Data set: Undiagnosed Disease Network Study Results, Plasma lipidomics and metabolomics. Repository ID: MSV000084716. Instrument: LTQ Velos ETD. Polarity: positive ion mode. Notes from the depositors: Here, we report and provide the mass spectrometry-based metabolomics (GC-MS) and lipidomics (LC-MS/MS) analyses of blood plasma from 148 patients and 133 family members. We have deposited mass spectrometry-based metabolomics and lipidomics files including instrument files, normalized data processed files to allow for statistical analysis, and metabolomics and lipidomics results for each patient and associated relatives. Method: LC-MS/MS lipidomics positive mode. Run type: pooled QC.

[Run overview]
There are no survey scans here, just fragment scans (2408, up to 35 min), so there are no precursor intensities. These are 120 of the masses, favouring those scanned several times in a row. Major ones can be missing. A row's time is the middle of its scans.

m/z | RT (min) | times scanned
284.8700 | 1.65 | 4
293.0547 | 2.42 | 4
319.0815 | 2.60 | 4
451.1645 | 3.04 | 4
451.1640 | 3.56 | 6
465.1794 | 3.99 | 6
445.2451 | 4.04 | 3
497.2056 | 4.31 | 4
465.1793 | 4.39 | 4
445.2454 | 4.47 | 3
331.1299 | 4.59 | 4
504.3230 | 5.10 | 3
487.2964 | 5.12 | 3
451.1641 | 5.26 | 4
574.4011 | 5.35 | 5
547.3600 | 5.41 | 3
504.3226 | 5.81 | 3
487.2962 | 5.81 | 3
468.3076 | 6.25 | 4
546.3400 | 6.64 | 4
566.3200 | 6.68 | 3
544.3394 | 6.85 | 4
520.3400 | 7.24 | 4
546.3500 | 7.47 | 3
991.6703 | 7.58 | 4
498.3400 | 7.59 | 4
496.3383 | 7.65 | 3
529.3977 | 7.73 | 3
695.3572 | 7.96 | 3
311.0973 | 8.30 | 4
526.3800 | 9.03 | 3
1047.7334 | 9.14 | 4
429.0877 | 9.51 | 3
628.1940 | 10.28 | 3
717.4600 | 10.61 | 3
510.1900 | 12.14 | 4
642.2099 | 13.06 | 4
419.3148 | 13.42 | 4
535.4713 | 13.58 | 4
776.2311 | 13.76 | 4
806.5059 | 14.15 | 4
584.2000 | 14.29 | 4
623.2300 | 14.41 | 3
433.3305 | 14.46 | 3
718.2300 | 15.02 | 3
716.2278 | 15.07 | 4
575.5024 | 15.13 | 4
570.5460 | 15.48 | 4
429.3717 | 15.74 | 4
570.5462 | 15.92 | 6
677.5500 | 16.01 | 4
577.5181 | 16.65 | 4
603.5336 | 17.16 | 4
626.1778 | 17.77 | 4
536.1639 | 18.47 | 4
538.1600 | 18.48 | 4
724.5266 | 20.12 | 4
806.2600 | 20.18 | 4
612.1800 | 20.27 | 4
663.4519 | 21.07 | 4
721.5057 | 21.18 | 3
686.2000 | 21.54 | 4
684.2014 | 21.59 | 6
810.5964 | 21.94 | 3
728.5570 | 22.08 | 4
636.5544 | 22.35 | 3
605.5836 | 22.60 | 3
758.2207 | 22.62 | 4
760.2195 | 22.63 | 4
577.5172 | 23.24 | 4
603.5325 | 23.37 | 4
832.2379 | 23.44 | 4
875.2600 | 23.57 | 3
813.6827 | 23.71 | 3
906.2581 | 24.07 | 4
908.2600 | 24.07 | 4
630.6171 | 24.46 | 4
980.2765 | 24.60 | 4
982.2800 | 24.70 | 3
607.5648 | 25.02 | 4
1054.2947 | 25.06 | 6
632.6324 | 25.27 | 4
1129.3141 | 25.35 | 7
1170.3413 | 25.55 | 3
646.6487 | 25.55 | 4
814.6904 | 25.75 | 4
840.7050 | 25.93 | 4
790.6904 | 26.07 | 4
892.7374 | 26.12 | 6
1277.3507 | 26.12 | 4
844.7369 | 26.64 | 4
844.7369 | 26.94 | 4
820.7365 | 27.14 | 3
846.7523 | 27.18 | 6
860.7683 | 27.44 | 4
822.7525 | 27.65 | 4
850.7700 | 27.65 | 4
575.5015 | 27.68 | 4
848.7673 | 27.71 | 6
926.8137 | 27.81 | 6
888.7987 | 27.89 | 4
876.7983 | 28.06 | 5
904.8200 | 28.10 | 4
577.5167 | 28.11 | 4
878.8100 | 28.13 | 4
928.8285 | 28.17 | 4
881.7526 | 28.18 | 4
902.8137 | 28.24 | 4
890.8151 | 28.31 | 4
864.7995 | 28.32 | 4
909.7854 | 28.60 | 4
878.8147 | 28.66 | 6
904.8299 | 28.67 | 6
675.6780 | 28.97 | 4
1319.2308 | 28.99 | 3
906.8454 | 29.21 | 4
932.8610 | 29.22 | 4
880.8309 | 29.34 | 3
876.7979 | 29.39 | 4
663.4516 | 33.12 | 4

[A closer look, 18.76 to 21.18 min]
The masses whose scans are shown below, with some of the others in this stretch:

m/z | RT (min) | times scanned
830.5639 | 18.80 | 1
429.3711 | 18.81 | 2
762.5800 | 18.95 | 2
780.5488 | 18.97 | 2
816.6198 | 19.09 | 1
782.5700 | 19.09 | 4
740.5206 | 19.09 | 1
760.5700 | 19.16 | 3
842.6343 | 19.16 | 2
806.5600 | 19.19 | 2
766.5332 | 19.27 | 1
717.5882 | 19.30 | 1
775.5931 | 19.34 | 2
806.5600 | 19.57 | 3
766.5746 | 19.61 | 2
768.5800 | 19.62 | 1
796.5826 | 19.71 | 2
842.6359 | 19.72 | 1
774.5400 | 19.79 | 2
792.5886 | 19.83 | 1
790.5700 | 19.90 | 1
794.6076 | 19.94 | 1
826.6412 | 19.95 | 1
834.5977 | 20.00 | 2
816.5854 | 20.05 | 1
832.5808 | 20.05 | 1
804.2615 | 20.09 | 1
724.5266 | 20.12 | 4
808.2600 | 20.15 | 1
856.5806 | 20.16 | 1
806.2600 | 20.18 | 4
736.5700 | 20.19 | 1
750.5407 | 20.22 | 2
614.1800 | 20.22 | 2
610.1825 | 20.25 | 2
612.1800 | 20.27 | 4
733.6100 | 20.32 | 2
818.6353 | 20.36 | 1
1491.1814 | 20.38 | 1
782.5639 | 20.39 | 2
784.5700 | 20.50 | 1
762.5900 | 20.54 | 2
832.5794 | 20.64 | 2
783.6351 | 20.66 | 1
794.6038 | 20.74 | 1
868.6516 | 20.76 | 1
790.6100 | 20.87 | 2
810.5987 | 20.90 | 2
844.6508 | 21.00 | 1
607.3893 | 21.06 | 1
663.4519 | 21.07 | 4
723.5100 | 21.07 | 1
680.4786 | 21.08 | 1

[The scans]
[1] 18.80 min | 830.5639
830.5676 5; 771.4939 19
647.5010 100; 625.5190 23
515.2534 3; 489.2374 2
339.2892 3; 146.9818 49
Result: Ion C46H82NNaO8P+, likely [M+Na]+ of C46H82NO8P; structure open. Confidence 0.78. Class: Glycerophospholipids.
Annotated peaks: 830.5676 = C46H82NNaO8P+ (precursor); 771.4939 = C43H73NaO8P+ (C3H9N lost); 146.9818 = C2H5NaO4P+

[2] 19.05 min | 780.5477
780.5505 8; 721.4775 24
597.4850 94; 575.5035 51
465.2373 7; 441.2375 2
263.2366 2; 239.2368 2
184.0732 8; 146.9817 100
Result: Ion C42H80NNaO8P+, likely [M+Na]+ of C42H80NO8P; structure open. Confidence 0.83.
Annotated peaks: 780.5505 = C42H80NNaO8P+ (precursor); 721.4775 = C39H71NaO8P+ (C3H9N lost); 575.5035 = C37H67O4+; 465.2373 = C23H39NaO6P+; 146.9817 = C2H5NaO4P+

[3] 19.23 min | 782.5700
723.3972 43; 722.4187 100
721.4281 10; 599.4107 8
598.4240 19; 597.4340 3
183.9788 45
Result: Ion formula probably C44H81NO8P+. This scan alone may not settle the call. Much of the strong signal is not assigned to this ion.

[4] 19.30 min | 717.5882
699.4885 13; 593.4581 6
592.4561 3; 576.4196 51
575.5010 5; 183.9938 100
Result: Ion formula probably C40H82N2O6P+. This scan alone may not settle the call.

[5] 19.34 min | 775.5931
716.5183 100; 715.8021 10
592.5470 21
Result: Probably PC 34:2, C42H80NO8P, as [M+NH4]+. This scan alone may not settle the call. Confidence 0.76.
Annotated peaks: 716.5183 = C39H75NO8P+ (C3H9N lost); 592.5470 = C41H70NO+

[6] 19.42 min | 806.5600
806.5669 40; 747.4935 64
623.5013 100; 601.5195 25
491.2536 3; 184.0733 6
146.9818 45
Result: Ion formula probably C44H82NNaO8P+. Confidence 0.71. Class: Glycerophospholipids. This scan alone may not settle the call.
Annotated peaks: 806.5669 = C44H82NNaO8P+ (precursor); 747.4935 = C41H73NaO8P+ (C3H9N lost); 601.5195 = C39H69O4+; 146.9818 = C2H5NaO4P+

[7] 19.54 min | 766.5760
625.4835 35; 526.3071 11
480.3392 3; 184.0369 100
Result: Ion formula probably C44H81NO7P+. This scan alone may not settle the call. Confidence 0.51.
Annotated peaks: 625.4835 = C36H68NO5P+•; 526.3071 = C28H47O7P+•; 184.0369 = C4H11NO5P+

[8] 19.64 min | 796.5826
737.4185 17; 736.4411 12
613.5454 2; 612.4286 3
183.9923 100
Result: Ion formula probably C45H83NO8P+. This scan alone may not settle the call. Confidence 0.86.
Annotated peaks: 183.9923 = C7H5O4P+•

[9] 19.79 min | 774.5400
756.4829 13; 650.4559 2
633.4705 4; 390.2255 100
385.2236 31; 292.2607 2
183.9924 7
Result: Ion formula C45H77NO7P+; adduct and structure open. This scan alone may not settle the call.

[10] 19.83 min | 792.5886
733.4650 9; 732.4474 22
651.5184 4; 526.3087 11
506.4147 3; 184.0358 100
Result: Ion formula probably C46H83NO7P+. Confidence 0.85.
Annotated peaks: 184.0358 = C4H11NO5P+

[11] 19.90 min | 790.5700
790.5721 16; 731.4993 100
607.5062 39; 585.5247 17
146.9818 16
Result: Ion C44H82NNaO7P+, likely [M+Na]+ of C44H82NO7P; structure open. Confidence 0.77.
Annotated peaks: 790.5721 = C44H82NNaO7P+ (precursor); 731.4993 = C41H73NaO7P+ (C3H9N lost); 585.5247 = C39H69O3+; 146.9818 = C2H5NaO4P+

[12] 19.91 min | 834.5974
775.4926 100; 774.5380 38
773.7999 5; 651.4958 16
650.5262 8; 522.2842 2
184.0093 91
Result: Ion formula probably C48H85NO8P+. This scan alone may not settle the call.

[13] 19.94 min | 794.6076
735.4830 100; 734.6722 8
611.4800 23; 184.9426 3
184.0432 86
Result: Ion formula probably C46H85NO7P+. This scan alone may not settle the call. Confidence 0.74.
Annotated peaks: 611.4800 = C36H68O5P+ (C10H17NO2 lost)

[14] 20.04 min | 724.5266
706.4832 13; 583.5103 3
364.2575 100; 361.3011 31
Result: Ion formula probably C41H75NO7P+.

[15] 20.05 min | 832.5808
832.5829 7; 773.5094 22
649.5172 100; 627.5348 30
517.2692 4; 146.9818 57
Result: A weak lead: PC 38:4, C46H84NO8P, [M+Na]+. Confidence 0.50.
Annotated peaks: 832.5829 = C46H84NNaO8P+ (precursor); 773.5094 = C43H75NaO8P+ (C3H9N lost); 517.2692 = C27H43NaO6P+; 146.9818 = C2H5NaO4P+

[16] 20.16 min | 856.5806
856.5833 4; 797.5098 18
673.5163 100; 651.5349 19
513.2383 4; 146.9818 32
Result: A weak lead: PC 40:6, C48H84NO8P, [M+Na]+. Confidence 0.61.
Annotated peaks: 856.5833 = C48H84NNaO8P+ (precursor); 797.5098 = C45H75NaO8P+ (C3H9N lost); 513.2383 = C27H39NaO6P+; 146.9818 = C2H5NaO4P+

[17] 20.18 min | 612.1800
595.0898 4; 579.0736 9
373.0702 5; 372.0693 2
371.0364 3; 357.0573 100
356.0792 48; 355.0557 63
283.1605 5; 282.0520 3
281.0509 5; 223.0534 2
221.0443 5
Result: Tentative formulas, best first: C29H30N3O12+, score 0.09. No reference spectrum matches.

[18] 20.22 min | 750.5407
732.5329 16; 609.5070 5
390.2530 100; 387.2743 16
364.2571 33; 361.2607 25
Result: Ion formula probably C43H77NO7P+. Confidence 0.80.
Annotated peaks: 732.5329 = C43H75NO6P+ (H2O lost); 361.2607 = C22H35NO3+•

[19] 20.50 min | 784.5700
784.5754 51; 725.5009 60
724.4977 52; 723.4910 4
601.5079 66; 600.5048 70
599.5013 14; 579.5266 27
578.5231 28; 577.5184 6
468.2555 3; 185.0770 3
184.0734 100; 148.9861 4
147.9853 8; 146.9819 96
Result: Ion formula probably C42H82NNaO8P+. What was isolated is the M+2 isotope of that ion. Confidence 0.68.

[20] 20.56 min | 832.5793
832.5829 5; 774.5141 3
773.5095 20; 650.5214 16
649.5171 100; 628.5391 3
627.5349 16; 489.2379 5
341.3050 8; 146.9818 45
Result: A weak lead: PC 38:4, C46H84NO8P, [M+Na]+. Confidence 0.50.
Annotated peaks: 832.5829 = C46H84NNaO8P+ (precursor); 773.5095 = C43H75NaO8P+ (C3H9N lost); 489.2379 = C25H39NaO6P+; 341.3050 = C21H41O3+; 146.9818 = C2H5NaO4P+

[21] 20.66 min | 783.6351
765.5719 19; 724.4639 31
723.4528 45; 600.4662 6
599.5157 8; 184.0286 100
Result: Ion C45H88N2O6P+, likely [M+H]+ of C45H87N2O6P; structure open. This scan alone may not settle the call. Confidence 0.88.
Annotated peaks: 599.5157 = C36H72O4P+ (C9H16N2O2 lost); 184.0286 = C8H9O3P+•

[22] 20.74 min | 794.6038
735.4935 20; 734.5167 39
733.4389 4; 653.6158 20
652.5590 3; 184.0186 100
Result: Ion formula probably C46H85NO7P+. This scan alone may not settle the call. Much of the strong signal is not assigned to this ion.

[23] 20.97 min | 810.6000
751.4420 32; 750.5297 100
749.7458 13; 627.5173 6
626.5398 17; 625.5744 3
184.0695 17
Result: Ion formula probably C46H85NO8P+. This scan alone may not settle the call. Much of the strong signal is not assigned to this ion.

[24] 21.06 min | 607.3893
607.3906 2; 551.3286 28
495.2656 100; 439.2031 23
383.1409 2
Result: Ion C38H56O4P+, likely [M+H]+ of C38H55O4P; structure open. Confidence 0.88. Class: Organic phosphoric acids and derivatives.
Annotated peaks: 607.3906 = C38H56O4P+ (precursor); 551.3286 = C34H48O4P+ (C4H8 lost); 495.2656 = C30H40O4P+ (C8H16 lost); 439.2031 = C26H32O4P+ (C12H24 lost)
Possible structures for C38H55O4P [M+H]+ (probability): CC(C)(C)c1ccc(OP(=O)(Oc2ccc(C(C)(C)C)cc2C(C)(C)C)Oc2ccc(C(C)(C)C)cc2C(C)(C)C)cc1 (in silico): 0.16; (2-tert-butylphenyl) bis(2,4-ditert-butylphenyl) phosphate, CC(C)(C)c1ccc(OP(=O)(Oc2ccccc2C(C)(C)C)Oc2ccc(C(C)(C)C)cc2C(C)(C)C)c(C(C)(C)C)c1: 0.04; none of these: 0.80

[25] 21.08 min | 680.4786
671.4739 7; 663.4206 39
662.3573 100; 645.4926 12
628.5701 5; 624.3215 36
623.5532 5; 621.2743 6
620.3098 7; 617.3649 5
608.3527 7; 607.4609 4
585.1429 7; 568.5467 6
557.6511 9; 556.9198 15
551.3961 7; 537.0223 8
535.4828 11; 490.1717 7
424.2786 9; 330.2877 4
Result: Ion formula probably C42H67NO4P+. This ion alone may not settle the call. Much of the strong signal is not assigned to this ion.

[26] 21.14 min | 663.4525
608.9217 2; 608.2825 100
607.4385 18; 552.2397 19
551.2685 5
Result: Ion formula C42H64O4P+; adduct and structure open. This scan alone may not settle the call. Much of the strong signal is not assigned to this ion.

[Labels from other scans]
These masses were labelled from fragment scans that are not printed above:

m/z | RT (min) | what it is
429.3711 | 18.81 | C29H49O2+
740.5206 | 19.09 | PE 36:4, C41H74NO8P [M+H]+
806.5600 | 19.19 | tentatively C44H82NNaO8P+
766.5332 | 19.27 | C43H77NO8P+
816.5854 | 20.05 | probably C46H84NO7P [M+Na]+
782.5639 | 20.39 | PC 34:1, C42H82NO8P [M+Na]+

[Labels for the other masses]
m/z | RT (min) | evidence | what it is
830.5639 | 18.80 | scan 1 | probably C46H82NO8P [M+Na]+
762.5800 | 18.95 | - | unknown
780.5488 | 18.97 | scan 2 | probably C42H80NO8P [M+Na]+
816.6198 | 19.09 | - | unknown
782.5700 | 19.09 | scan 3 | tentatively C44H81NO8P+ (the spectrum may be mixed)
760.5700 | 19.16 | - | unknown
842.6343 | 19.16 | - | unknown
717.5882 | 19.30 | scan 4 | tentatively C40H82N2O6P+
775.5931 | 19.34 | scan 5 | likely PC 34:2, C42H80NO8P [M+NH4]+
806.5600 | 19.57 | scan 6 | tentatively C44H82NNaO8P+
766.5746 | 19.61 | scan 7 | tentatively C44H81NO7P+
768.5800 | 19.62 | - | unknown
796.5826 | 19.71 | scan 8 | tentatively C45H83NO8P+
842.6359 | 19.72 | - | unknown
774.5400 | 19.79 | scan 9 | probably C45H77NO7P+
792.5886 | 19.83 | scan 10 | tentatively C46H83NO7P+
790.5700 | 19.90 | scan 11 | probably C44H82NO7P [M+Na]+
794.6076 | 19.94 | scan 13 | tentatively C46H85NO7P+
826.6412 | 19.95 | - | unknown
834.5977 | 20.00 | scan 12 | tentatively C48H85NO8P+
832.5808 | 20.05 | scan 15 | tentatively PC 38:4, C46H84NO8P [M+Na]+
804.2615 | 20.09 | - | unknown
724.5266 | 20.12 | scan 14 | tentatively C41H75NO7P+
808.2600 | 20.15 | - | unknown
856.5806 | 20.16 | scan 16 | tentatively PC 40:6, C48H84NO8P [M+Na]+
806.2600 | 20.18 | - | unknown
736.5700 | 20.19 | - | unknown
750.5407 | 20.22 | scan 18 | tentatively C43H77NO7P+
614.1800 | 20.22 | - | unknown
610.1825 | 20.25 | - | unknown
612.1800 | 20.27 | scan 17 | unknown
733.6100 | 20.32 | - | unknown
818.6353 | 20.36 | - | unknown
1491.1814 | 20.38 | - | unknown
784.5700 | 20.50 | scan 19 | perhaps an isotope peak of C42H82NNaO8P+
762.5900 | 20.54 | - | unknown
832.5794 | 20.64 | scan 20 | tentatively PC 38:4, C46H84NO8P [M+Na]+
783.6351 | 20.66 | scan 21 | probably C45H87N2O6P [M+H]+
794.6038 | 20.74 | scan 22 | tentatively C46H85NO7P+ (the spectrum may be mixed)
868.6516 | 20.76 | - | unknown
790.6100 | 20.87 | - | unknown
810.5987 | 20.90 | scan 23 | tentatively C46H85NO8P+ (the spectrum may be mixed)
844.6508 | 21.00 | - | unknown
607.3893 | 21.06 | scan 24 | probably C38H55O4P [M+H]+
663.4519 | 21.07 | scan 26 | probably C42H64O4P+ (the spectrum may be mixed)
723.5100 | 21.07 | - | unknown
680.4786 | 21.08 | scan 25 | tentatively C42H67NO4P+ (the spectrum may be mixed)